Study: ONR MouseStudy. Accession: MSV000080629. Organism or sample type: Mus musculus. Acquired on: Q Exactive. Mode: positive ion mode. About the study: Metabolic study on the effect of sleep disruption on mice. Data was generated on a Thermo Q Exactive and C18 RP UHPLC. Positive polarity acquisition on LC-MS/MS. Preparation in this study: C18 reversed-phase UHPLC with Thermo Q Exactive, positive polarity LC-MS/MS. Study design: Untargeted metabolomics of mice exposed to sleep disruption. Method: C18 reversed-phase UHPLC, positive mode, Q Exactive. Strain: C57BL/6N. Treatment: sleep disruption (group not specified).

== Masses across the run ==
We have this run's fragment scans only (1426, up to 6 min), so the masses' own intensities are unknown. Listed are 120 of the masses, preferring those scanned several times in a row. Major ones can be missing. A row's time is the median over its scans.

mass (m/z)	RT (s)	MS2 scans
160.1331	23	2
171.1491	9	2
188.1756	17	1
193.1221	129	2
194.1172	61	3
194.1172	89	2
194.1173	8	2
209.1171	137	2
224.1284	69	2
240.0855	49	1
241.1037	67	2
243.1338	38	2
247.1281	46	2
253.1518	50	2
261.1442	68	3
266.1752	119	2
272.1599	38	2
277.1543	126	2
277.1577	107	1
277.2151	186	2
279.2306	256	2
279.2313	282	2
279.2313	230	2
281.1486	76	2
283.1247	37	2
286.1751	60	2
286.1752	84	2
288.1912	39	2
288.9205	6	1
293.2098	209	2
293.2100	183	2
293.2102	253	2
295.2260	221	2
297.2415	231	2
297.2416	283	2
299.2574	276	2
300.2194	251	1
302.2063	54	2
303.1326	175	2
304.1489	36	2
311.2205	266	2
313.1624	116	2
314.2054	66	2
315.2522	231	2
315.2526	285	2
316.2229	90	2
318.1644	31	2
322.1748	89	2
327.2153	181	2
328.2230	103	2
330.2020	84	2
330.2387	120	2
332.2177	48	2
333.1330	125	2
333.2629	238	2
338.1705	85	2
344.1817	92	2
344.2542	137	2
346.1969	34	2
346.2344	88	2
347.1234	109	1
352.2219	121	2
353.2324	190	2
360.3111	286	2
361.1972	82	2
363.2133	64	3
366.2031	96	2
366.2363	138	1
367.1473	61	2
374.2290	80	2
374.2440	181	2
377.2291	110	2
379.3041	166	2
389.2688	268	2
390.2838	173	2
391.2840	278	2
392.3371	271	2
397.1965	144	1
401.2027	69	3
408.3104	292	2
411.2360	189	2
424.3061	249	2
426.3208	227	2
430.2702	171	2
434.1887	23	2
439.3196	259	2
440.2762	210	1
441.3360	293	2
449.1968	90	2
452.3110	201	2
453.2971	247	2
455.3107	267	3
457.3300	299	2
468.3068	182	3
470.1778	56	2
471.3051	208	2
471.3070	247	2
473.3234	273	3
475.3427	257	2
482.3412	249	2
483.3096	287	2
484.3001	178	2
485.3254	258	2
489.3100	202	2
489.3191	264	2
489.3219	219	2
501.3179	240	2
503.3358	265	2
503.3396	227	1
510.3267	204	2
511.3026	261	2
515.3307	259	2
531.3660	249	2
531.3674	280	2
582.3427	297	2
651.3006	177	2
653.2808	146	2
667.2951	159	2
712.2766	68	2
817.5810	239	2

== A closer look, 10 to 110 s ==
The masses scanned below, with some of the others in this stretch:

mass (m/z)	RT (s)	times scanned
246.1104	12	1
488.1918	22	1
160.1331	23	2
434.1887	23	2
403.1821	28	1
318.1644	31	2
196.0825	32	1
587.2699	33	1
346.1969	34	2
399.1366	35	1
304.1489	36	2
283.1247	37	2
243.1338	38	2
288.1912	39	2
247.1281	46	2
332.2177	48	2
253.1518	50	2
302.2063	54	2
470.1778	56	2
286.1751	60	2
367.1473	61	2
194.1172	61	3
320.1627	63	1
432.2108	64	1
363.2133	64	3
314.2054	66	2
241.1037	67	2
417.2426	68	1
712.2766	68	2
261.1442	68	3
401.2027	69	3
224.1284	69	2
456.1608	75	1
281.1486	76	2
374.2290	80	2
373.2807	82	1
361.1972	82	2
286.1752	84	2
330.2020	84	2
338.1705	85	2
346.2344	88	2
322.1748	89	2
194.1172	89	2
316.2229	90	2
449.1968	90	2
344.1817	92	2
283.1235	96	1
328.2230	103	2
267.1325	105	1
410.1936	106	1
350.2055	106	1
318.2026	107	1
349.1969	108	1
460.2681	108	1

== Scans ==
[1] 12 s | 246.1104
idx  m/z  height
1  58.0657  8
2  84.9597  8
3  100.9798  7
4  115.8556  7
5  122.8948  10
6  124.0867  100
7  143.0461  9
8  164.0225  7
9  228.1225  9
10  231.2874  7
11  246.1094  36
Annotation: Ion formula probably C12H17NNaO3+. Another ion of the same compound would help confirm this. Estimated probability 0.90.
Assigned peaks: m/z 58.0657 C3H8N+ | m/z 143.0461 C8H8NaO+ | m/z 246.1094 C12H17NNaO3+ (precursor)

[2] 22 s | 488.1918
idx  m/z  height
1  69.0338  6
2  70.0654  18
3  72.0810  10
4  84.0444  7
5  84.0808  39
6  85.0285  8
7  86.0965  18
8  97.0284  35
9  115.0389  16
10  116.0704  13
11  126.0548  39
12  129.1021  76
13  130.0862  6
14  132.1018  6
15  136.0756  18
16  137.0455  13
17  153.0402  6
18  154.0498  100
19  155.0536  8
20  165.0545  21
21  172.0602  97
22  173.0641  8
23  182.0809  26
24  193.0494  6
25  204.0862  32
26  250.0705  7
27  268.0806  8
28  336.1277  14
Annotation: Fragments with one fitting formula: 116.0704 C5H10NO2+, 115.0389 C5H7O3+, 86.0965 C5H12N+, 85.0285 C4H5O2+, 84.0808 C5H10N+, 84.0444 C4H6NO+, 72.0810 C4H10N+, 70.0654 C4H8N+, 69.0338 C4H5O+. No formula scored well. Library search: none.

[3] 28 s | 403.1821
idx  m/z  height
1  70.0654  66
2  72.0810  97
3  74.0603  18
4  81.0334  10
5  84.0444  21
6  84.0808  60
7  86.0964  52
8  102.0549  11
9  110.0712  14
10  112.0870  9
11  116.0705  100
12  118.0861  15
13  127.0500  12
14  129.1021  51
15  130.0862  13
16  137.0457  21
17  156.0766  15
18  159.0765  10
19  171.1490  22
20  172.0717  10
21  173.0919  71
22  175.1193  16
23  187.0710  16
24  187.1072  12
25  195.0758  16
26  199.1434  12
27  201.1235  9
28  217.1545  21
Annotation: Fragments with one fitting formula: 127.0500 C5H7N2O2+, 118.0861 C5H12NO2+, 116.0705 C5H10NO2+, 102.0549 C4H8NO2+, 86.0964 C5H12N+, 84.0808 C5H10N+, 84.0444 C4H6NO+, 74.0603 C3H8NO+, 72.0810 C4H10N+, 70.0654 C4H8N+. Ranked ion formulas (unconfirmed): C16H27N4O8+ 0.09. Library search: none.

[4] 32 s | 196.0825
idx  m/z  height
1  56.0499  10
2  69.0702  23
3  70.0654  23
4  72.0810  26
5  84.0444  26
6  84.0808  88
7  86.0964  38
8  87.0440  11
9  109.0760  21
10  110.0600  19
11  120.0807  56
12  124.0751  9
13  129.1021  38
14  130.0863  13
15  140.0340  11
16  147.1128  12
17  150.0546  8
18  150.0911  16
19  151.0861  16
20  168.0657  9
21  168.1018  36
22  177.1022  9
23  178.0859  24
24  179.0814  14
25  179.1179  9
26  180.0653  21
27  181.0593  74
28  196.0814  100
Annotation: Fragments with one fitting formula: 140.0340 C6H6NO3+, 120.0807 C8H10N+, 87.0440 C4H7O2+, 56.0499 C3H6N+. No formula scored well. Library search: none.

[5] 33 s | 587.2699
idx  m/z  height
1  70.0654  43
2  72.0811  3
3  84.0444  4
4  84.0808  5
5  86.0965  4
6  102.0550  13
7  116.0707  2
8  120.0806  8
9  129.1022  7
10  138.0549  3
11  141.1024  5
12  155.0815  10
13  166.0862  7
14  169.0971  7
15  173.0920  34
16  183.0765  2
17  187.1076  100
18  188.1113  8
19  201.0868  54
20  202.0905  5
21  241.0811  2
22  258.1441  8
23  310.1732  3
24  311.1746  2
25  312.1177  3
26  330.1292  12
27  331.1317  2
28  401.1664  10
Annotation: Fragments with one fitting formula: 120.0806 C8H10N+, 102.0550 C4H8NO2+, 84.0808 C5H10N+, 70.0654 C4H8N+. No formula scored well. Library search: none.

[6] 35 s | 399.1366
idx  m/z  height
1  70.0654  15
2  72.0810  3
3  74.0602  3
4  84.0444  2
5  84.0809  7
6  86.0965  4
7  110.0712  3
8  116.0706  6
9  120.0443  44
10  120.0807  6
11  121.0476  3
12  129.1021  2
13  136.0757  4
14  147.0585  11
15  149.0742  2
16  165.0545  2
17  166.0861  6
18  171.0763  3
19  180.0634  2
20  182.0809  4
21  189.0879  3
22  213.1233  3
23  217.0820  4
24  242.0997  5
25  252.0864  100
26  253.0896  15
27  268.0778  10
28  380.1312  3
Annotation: Fragments with one fitting formula: 120.0807 C8H10N+, 116.0706 C5H10NO2+, 84.0809 C5H10N+, 70.0654 C4H8N+. No formula scored well. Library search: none.

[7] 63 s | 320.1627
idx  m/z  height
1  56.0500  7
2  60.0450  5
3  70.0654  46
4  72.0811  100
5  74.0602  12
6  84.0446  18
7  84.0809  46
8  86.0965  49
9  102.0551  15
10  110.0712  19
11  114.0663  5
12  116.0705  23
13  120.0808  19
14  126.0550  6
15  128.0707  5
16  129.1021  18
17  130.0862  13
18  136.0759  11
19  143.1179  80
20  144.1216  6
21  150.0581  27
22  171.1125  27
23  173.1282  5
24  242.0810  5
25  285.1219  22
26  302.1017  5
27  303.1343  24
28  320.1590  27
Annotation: Ion C13H26N3O4S+, likely [M+H]+ of C13H25N3O4S; structure open. Estimated probability 0.95.
Possible structures for C13H25N3O4S [M+H]+ (probability): 0.28 Val-Ala-Met, CSCCC(NC(=O)C(C)NC(=O)C(N)C(C)C)C(=O)O | 0.72 something else
Assigned peaks: m/z 56.0500 C3H6N+ | m/z 60.0450 C2H6NO+ | m/z 70.0654 C4H8N+ | m/z 72.0811 C4H10N+ | m/z 74.0602 C3H8NO+ | m/z 84.0446 C4H6NO+ | m/z 84.0809 C5H10N+ | m/z 86.0965 C5H12N+ | m/z 102.0551 C4H8NO2+ | m/z 110.0712 C5H8N3+ | m/z 114.0663 C4H8N3O+ | m/z 116.0705 C5H10NO2+ | m/z 120.0808 C8H10N+ | m/z 126.0550 C6H8NO2+ | m/z 128.0707 C6H10NO2+ | m/z 129.1021 C6H13N2O+ | m/z 130.0862 C6H12NO2+ | m/z 136.0759 C8H10NO+ | m/z 143.1179 C7H15N2O+ | m/z 150.0581 C5H12NO2S+ | m/z 171.1125 C8H15N2O2+ | m/z 173.1282 C8H17N2O2+

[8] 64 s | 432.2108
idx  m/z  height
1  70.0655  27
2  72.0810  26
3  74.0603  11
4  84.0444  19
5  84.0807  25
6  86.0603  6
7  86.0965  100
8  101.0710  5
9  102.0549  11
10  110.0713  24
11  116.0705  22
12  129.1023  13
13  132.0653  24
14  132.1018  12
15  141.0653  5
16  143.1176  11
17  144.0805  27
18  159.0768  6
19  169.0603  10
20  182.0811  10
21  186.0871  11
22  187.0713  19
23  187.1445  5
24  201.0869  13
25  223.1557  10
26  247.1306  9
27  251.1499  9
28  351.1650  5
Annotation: Fragments with one fitting formula: 169.0603 C7H9N2O3+, 144.0805 C10H10N+, 141.0653 C6H9N2O2+, 132.0653 C5H10NO3+, 116.0705 C5H10NO2+, 102.0549 C4H8NO2+, 101.0710 C4H9N2O+, 86.0965 C5H12N+, 86.0603 C4H8NO+, 84.0807 C5H10N+, 84.0444 C4H6NO+, 74.0603 C3H8NO+, 72.0810 C4H10N+, 70.0655 C4H8N+. No formula scored well. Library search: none.

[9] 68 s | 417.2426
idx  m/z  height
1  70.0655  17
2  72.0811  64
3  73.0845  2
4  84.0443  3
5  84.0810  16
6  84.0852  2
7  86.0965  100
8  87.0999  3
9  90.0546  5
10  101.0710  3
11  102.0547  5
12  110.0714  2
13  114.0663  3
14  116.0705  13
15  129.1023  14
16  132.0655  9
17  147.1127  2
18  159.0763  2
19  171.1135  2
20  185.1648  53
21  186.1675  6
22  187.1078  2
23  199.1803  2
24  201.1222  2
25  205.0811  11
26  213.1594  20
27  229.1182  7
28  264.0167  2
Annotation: Fragments with one fitting formula: 132.0655 C5H10NO3+, 116.0705 C5H10NO2+, 102.0547 C4H8NO2+, 86.0965 C5H12N+, 84.0810 C5H10N+, 72.0811 C4H10N+, 70.0655 C4H8N+. No formula scored well. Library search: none.

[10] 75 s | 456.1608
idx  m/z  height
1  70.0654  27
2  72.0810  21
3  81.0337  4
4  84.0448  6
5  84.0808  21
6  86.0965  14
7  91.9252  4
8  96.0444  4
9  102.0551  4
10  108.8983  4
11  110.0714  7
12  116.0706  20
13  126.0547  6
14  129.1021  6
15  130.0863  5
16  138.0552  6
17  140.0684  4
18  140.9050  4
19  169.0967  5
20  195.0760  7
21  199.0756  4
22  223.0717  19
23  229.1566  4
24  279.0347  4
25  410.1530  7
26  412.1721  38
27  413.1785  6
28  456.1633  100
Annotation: Ion C20H22N7O6+, likely [M+H]+ of C20H21N7O6; structure open. Estimated probability 0.74.
Assigned peaks: m/z 70.0654 C4H8N+ | m/z 72.0810 C4H10N+ | m/z 81.0337 C5H5O+ | m/z 84.0448 C4H6NO+ | m/z 84.0808 C5H10N+ | m/z 86.0965 C5H12N+ | m/z 96.0444 C5H6NO+ | m/z 102.0551 C4H8NO2+ | m/z 110.0714 C5H8N3+ | m/z 116.0706 C5H10NO2+ | m/z 126.0547 C6H8NO2+ | m/z 129.1021 C6H13N2O+ | m/z 130.0863 C6H12NO2+ | m/z 138.0552 C7H8NO2+ | m/z 169.0967 C8H13N2O2+ | m/z 195.0760 C9H11N2O3+ | m/z 199.0756 C13H11O2+ | m/z 412.1721 C19H22N7O4+ loss of CO2 | m/z 456.1633 C20H22N7O6+ (precursor)

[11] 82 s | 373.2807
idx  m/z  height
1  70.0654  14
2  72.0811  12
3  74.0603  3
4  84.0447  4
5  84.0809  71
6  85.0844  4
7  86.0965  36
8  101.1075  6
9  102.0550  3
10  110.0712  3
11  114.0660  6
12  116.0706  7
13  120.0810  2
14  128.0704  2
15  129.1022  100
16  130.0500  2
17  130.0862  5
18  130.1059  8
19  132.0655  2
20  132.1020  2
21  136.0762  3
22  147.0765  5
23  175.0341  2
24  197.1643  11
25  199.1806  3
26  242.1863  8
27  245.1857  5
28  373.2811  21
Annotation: [M+H]+ of C18H36N4O4; a weak lead is Lys-Ile-Leu, CCC(C)C(NC(=O)C(N)CCCCN)C(=O)NC(CC(C)C)C(=O)O or something close to it. Estimated probability 0.52. Likely class: Polypeptides.
Assigned peaks: m/z 70.0654 C4H8N+ | m/z 72.0811 C4H10N+ | m/z 84.0809 C5H10N+ | m/z 86.0965 C5H12N+ | m/z 101.1075 C5H13N2+ | m/z 114.0660 C4H8N3O+ | m/z 116.0706 C5H10NO2+ | m/z 129.1022 C6H13N2O+ | m/z 130.0862 C6H12NO2+ | m/z 147.0765 C5H11N2O3+ | m/z 197.1643 C11H21N2O+ | m/z 242.1863 C12H24N3O2+ | m/z 245.1857 C12H25N2O3+ | m/z 373.2811 C18H37N4O4+ (precursor)

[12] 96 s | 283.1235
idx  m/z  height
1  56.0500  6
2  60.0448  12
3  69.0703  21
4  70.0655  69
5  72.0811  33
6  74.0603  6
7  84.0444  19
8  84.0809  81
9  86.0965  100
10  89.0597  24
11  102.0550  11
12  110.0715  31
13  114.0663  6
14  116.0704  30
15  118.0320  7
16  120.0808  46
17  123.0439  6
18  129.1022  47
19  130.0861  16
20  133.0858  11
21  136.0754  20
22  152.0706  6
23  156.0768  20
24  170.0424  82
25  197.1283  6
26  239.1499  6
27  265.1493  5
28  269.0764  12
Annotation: Fragments with one fitting formula: 120.0808 C8H10N+, 116.0704 C5H10NO2+, 102.0550 C4H8NO2+, 86.0965 C5H12N+, 84.0809 C5H10N+, 84.0444 C4H6NO+, 74.0603 C3H8NO+, 72.0811 C4H10N+, 70.0655 C4H8N+, 69.0703 C5H9+, 60.0448 C2H6NO+, 56.0500 C3H6N+. No formula scored well. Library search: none.

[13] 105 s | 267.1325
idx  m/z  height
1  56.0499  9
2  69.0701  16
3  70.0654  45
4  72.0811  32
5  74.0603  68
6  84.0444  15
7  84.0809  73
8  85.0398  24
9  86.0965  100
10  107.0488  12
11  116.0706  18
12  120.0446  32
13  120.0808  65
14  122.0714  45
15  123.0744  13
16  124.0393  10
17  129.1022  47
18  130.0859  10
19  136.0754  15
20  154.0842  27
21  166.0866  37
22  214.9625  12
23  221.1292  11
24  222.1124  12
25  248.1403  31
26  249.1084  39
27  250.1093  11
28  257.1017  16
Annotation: [M+H]+ of C13H18N2O4; probably H-Thr-Phe-OH, CC(O)C(N)C(=O)NC(Cc1ccccc1)C(=O)O or a near isomer. Estimated probability 0.79. Likely class: Carboxylic acids and derivatives.
Assigned peaks: m/z 56.0499 C3H6N+ | m/z 69.0701 C5H9+ | m/z 70.0654 C4H8N+ | m/z 72.0811 C4H10N+ | m/z 74.0603 C3H8NO+ | m/z 84.0444 C4H6NO+ | m/z 84.0809 C5H10N+ | m/z 85.0398 C3H5N2O+ | m/z 86.0965 C5H12N+ | m/z 107.0488 C7H7O+ | m/z 116.0706 C5H10NO2+ | m/z 120.0446 C7H6NO+ | m/z 120.0808 C8H10N+ | m/z 124.0393 C6H6NO2+ | m/z 129.1022 C6H13N2O+ | m/z 130.0859 C6H12NO2+ | m/z 136.0754 C8H10NO+ | m/z 166.0866 C9H12NO2+ | m/z 221.1292 C12H17N2O2+ loss of CH2O2 | m/z 222.1124 C12H16NO3+ loss of CH3NO

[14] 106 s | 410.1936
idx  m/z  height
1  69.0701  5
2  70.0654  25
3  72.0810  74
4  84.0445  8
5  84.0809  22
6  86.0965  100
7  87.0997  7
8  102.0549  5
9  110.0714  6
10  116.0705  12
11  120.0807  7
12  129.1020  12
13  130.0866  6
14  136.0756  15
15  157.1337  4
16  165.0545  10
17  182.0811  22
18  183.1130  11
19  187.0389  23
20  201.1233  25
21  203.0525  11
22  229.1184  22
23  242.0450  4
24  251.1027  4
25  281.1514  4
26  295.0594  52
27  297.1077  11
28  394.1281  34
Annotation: [M+H]+ of C19H27N3O7; a weak lead is Ile-Asp-Tyr, CCC(C)C(N)C(=O)NC(CC(=O)O)C(=O)NC(Cc1ccc(O)cc1)C(=O)O or something close to it. This scan alone may not settle the call. Estimated probability 0.51.
Possible structures for C19H27N3O7 [M+H]+ (probability): 0.30 Ile-Asp-Tyr, CCC(C)C(N)C(=O)NC(CC(=O)O)C(=O)NC(Cc1ccc(O)cc1)C(=O)O | 0.07 Leu-Asp-Tyr, CC(C)CC(N)C(=O)NC(CC(=O)O)C(=O)NC(Cc1ccc(O)cc1)C(=O)O | 0.63 something else
Assigned peaks: m/z 69.0701 C5H9+ | m/z 70.0654 C4H8N+ | m/z 72.0810 C4H10N+ | m/z 84.0445 C4H6NO+ | m/z 84.0809 C5H10N+ | m/z 86.0965 C5H12N+ | m/z 102.0549 C4H8NO2+ | m/z 110.0714 C5H8N3+ | m/z 116.0705 C5H10NO2+ | m/z 120.0807 C8H10N+ | m/z 129.1020 C6H13N2O+ | m/z 130.0866 C6H12NO2+ | m/z 136.0756 C8H10NO+ | m/z 165.0545 C9H9O3+ | m/z 182.0811 C9H12NO3+ | m/z 183.1130 C9H15N2O2+ | m/z 187.0389 C11H7O3+ | m/z 201.1233 C9H17N2O3+ | m/z 203.0525 C6H9N3O5+• | m/z 229.1184 C10H17N2O4+ | m/z 297.1077 C13H17N2O6+

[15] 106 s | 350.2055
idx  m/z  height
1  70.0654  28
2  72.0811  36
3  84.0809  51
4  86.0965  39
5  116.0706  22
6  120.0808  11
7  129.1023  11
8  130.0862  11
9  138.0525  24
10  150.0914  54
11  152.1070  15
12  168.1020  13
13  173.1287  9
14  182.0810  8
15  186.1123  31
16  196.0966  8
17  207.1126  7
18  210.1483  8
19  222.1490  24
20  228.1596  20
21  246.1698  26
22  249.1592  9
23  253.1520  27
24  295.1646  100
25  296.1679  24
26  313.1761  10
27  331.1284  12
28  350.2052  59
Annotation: [M+Na]+ of C16H29N3O4; a weak lead is Leu-Val-Pro, CC(C)CC(N)C(=O)NC(C(=O)N1CCCC1C(=O)O)C(C)C or something close to it. Estimated probability 0.51. Likely class: Carboxylic acids and derivatives. Another ion of the same compound would help confirm this.
Assigned peaks: m/z 70.0654 C4H8N+ | m/z 72.0811 C4H10N+ | m/z 84.0809 C5H10N+ | m/z 86.0965 C5H12N+ | m/z 116.0706 C5H10NO2+ | m/z 120.0808 C8H10N+ | m/z 129.1023 C6H13N2O+ | m/z 130.0862 C6H12NO2+ | m/z 138.0525 C5H9NNaO2+ | m/z 150.0914 C9H12NO+ | m/z 152.1070 C9H14NO+ | m/z 168.1020 C9H14NO2+ | m/z 173.1287 C8H17N2O2+ | m/z 182.0810 C9H12NO3+ | m/z 186.1123 C9H16NO3+ | m/z 196.0966 C10H14NO3+ | m/z 207.1126 C11H15N2O2+ | m/z 210.1483 C12H20NO2+ | m/z 222.1490 C13H20NO2+ | m/z 228.1596 C12H22NO3+ | m/z 246.1698 C12H24NO4+ | m/z 249.1592 C14H21N2O2+ | m/z 253.1520 C11H22N2NaO3+ loss of C5H7NO | m/z 350.2052 C16H29N3NaO4+ (precursor)

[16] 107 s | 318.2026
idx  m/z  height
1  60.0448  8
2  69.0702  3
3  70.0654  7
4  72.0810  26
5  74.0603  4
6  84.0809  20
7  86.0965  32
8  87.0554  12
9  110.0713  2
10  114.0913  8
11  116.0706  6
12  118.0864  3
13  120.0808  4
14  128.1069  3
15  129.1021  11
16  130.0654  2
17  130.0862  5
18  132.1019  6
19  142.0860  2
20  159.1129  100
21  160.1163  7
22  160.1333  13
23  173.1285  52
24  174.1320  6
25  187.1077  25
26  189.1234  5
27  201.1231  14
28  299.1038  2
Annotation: Ion C14H28N3O5+, likely [M+H]+ of C14H27N3O5; structure open. Estimated probability 0.97. Likely class: Carboxylic acids and derivatives.
Possible structures for C14H27N3O5 [M+H]+ (probability): 0.20 Ser-Val-Ile, CCC(C)C(NC(=O)C(NC(=O)C(N)CO)C(C)C)C(=O)O | 0.15 Ser-Val-Leu, CC(C)CC(NC(=O)C(NC(=O)C(N)CO)C(C)C)C(=O)O | 0.07 Ser-Leu-Val, CC(C)CC(NC(=O)C(N)CO)C(=O)NC(C(=O)O)C(C)C | 0.58 something else
Assigned peaks: m/z 60.0448 C2H6NO+ | m/z 70.0654 C4H8N+ | m/z 72.0810 C4H10N+ | m/z 84.0809 C5H10N+ | m/z 86.0965 C5H12N+ | m/z 87.0554 C3H7N2O+ | m/z 114.0913 C6H12NO+ | m/z 116.0706 C5H10NO2+ | m/z 120.0808 C8H10N+ | m/z 129.1021 C6H13N2O+ | m/z 130.0862 C6H12NO2+ | m/z 132.1019 C6H14NO2+ | m/z 159.1129 C7H15N2O2+ | m/z 160.1333 C8H18NO2+ | m/z 173.1285 C8H17N2O2+ | m/z 187.1077 C8H15N2O3+ | m/z 189.1234 C8H17N2O3+ | m/z 201.1231 C9H17N2O3+

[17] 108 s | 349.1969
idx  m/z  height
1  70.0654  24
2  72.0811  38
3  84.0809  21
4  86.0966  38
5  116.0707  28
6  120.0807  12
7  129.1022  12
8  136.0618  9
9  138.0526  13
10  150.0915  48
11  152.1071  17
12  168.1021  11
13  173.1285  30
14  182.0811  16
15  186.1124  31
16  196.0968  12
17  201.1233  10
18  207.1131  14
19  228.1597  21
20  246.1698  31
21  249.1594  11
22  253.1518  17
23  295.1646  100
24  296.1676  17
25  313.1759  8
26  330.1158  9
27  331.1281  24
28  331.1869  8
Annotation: Ion C15H29N2O7+, likely [M+H]+ of C15H28N2O7; structure open. Estimated probability 0.88. Likely class: Carboxylic acids and derivatives.
Assigned peaks: m/z 70.0654 C4H8N+ | m/z 72.0811 C4H10N+ | m/z 84.0809 C5H10N+ | m/z 86.0966 C5H12N+ | m/z 116.0707 C5H10NO2+ | m/z 120.0807 C8H10N+ | m/z 129.1022 C6H13N2O+ | m/z 150.0915 C9H12NO+ | m/z 152.1071 C9H14NO+ | m/z 168.1021 C9H14NO2+ | m/z 173.1285 C8H17N2O2+ | m/z 182.0811 C9H12NO3+ | m/z 186.1124 C9H16NO3+ | m/z 201.1233 C9H17N2O3+ | m/z 228.1597 C12H22NO3+ | m/z 246.1698 C12H24NO4+ | m/z 249.1594 C14H21N2O2+ | m/z 295.1646 C15H23N2O4+ loss of 3 H2O | m/z 313.1759 C15H25N2O5+ loss of 2 H2O | m/z 331.1869 C15H27N2O6+ loss of H2O

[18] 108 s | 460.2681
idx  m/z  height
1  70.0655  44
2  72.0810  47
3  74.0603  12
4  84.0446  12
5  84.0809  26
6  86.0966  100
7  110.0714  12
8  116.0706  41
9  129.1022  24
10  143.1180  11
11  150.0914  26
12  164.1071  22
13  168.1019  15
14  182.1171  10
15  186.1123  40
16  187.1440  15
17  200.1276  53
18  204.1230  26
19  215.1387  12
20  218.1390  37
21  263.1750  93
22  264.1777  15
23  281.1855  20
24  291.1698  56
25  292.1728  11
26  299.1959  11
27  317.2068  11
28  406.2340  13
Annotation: Ion formula probably C26H38NO6+. The call may need more than this one scan. Estimated probability 0.53.
Assigned peaks: m/z 150.0914 C9H12NO+ | m/z 164.1071 C10H14NO+ | m/z 168.1019 C9H14NO2+ | m/z 182.1171 C10H16NO2+ | m/z 186.1123 C9H16NO3+ | m/z 200.1276 C10H18NO3+ | m/z 204.1230 C9H18NO4+ | m/z 218.1390 C10H20NO4+ | m/z 406.2340 C23H34O6+•

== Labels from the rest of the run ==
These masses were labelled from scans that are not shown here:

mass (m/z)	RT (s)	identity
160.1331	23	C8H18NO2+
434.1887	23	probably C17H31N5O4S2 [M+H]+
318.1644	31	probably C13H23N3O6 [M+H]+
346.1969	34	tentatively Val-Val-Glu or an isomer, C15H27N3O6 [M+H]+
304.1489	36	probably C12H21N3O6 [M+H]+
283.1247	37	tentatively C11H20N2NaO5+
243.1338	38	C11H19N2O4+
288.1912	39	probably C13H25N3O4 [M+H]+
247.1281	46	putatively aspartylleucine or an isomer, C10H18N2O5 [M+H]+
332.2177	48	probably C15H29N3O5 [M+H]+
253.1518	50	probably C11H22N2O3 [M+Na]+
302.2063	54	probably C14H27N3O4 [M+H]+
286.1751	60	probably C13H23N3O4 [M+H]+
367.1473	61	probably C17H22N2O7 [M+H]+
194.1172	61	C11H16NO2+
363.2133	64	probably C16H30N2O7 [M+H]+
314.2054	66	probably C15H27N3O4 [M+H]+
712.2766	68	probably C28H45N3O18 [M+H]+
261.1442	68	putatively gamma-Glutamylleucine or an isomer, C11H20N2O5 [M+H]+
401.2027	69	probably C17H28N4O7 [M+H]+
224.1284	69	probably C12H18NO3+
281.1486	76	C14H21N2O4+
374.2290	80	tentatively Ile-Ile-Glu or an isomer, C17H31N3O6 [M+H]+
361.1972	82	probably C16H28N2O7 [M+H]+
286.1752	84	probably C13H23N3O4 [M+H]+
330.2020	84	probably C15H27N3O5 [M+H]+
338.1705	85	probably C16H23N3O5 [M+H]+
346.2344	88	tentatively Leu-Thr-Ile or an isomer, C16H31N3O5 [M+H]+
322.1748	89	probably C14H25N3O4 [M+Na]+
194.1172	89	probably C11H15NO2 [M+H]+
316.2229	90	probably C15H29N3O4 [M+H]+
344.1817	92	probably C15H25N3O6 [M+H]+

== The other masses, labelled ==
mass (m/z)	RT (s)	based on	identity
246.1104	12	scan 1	tentatively C12H17NNaO3+
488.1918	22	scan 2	unknown
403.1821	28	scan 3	unknown
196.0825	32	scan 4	unknown
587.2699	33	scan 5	unknown
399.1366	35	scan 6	unknown
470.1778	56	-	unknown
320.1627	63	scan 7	probably C13H25N3O4S [M+H]+
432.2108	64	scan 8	unknown
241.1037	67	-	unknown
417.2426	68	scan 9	unknown
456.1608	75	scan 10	probably C20H21N7O6 [M+H]+
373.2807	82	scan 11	tentatively Lys-Ile-Leu or an isomer, C18H36N4O4 [M+H]+
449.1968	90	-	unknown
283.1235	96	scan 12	unknown
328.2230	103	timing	probably [M+H]+ of the molecule that gives 350.2055 (tentatively Leu-Val-Pro or an isomer)
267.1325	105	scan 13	likely H-Thr-Phe-OH or an isomer, C13H18N2O4 [M+H]+
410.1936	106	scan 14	tentatively Ile-Asp-Tyr or an isomer, C19H27N3O7 [M+H]+
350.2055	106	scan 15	tentatively Leu-Val-Pro or an isomer, C16H29N3O4 [M+Na]+
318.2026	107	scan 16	probably C14H27N3O5 [M+H]+
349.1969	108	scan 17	probably C15H28N2O7 [M+H]+
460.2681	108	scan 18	tentatively C26H38NO6+

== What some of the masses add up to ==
- At 106 s, 2 masses probably come from one molecule, tentatively Leu-Val-Pro or an isomer (C16H29N3O4): 350.2055 [M+Na]+ and 328.2230 [M+H]+.